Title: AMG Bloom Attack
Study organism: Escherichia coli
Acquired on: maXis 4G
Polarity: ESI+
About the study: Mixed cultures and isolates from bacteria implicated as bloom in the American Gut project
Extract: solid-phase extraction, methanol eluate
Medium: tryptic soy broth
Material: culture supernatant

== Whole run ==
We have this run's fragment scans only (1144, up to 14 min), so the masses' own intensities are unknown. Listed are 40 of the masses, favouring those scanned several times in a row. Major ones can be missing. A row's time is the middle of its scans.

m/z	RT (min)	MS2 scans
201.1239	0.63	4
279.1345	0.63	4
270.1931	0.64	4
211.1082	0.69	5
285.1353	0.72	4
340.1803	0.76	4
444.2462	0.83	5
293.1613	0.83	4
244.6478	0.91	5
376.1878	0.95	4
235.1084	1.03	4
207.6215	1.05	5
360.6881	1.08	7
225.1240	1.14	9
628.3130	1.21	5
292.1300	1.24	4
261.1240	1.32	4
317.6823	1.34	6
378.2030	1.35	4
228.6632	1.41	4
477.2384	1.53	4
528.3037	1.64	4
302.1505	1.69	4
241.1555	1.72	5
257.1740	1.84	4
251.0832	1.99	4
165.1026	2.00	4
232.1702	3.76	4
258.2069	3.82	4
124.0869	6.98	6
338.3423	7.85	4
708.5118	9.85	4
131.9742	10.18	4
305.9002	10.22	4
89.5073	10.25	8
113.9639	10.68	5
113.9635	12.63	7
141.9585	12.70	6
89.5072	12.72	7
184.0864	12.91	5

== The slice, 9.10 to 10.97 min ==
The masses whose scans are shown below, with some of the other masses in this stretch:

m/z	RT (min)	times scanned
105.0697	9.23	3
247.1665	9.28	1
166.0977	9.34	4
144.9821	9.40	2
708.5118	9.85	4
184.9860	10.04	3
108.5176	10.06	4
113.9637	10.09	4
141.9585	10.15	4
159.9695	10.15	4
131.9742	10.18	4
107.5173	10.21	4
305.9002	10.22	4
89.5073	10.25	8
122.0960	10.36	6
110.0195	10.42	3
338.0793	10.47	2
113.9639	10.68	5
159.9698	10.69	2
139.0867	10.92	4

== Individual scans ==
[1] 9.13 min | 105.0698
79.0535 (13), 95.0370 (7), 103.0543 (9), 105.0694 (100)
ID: Ion formula C8H9+; adduct and structure open.

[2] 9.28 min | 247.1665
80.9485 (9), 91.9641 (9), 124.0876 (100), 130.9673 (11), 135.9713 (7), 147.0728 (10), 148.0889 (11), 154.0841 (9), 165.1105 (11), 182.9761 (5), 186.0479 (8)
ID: Tentative composition C12H19N6+. A better scan would help confirm this. Estimated probability 0.90.
Peak assignments: 124.0876 C6H10N3+

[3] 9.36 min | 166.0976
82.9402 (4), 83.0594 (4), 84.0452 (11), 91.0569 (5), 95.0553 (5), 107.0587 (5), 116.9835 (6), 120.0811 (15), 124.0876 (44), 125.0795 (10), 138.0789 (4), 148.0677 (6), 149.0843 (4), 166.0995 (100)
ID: Losses from the precursor: C2H2O to 124.0876. Fragments with one fitting formula: 120.0811 C8H10N+, 84.0452 C4H6NO+. Commonly read as 120.0811 (phenylalanine immonium), 84.0452 (glutamate or glutamine fragment), though other structures fit. Ranked ion formulas (unconfirmed): C8H12N3O+ 0.22.

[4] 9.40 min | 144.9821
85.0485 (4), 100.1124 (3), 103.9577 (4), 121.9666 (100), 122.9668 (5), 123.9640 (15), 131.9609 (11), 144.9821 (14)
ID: Likely inorganic or metal-containing ion. Estimated probability 0.80.

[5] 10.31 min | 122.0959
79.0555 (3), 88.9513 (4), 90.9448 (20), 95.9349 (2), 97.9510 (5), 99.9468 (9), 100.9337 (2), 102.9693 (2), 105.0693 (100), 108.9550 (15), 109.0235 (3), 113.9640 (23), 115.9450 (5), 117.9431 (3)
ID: Ion formula C8H12N+; adduct and structure open. Estimated probability 0.98. Class: Benzene and substituted derivatives.
Peak assignments: 105.0693 C8H9+ (NH3 lost)

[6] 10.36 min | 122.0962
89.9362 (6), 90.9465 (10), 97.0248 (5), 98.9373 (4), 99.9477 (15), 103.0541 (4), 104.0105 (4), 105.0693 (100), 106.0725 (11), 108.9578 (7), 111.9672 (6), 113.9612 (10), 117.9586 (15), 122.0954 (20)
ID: Ion formula C8H12N+; adduct and structure open. Estimated probability 0.98. Class: Benzene and substituted derivatives.
Peak assignments: 122.0954 precursor | 105.0693 C8H9+ (NH3 lost)

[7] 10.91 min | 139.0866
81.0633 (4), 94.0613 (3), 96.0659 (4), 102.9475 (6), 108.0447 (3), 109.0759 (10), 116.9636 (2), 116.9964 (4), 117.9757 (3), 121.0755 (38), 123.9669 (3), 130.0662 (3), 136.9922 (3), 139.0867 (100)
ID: C7H11N2O+; most likely C7H10N2O as [M+H]+. No structure assigned. Estimated probability 0.98.
Peak assignments: 139.0867 precursor | 121.0755 C7H9N2+ (H2O lost) | 109.0759 C6H9N2+ (CH2O lost) | 108.0447 C6H6NO+ (CH5N lost)
Ranked candidates for C7H10N2O [M+H]+: (3,5-diaminophenyl)methanol, Nc1cc(N)cc(CO)c1: 0.04 | (5-ethenyl-1-methylimidazol-2-yl)methanol, C=Cc1cnc(CO)n1C: 0.04 | 3-(2-methyl-1H-imidazol-5-yl)prop-2-en-1-ol, Cc1ncc(C=CCO)[nH]1: 0.04 | something else: 0.88

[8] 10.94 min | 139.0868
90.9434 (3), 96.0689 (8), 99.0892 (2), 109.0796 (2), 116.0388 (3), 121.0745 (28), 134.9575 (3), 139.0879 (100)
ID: Ion formula C7H11N2O+; adduct and structure open. Estimated probability 0.97.
Peak assignments: 139.0879 precursor | 121.0745 C7H9N2+ (H2O lost)

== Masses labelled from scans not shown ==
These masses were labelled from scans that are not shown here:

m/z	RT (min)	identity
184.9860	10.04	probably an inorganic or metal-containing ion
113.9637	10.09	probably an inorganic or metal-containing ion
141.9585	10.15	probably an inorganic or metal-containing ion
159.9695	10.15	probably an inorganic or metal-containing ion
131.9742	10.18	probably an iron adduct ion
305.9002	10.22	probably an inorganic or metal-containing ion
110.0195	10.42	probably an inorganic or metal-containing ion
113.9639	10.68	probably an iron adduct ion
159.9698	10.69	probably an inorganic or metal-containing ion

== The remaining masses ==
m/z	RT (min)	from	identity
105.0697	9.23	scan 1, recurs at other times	probably C8H9+ (perhaps background, or a peak's tail)
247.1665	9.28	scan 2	tentatively C12H19N6+
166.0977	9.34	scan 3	unknown
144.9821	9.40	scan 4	probably an inorganic or metal-containing ion
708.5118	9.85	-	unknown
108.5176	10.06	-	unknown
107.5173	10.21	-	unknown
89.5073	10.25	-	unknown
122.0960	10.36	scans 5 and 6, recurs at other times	C8H12N+ (perhaps background, or a peak's tail)
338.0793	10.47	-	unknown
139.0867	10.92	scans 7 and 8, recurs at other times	probably C7H10N2O [M+H]+ (perhaps background, or a peak's tail)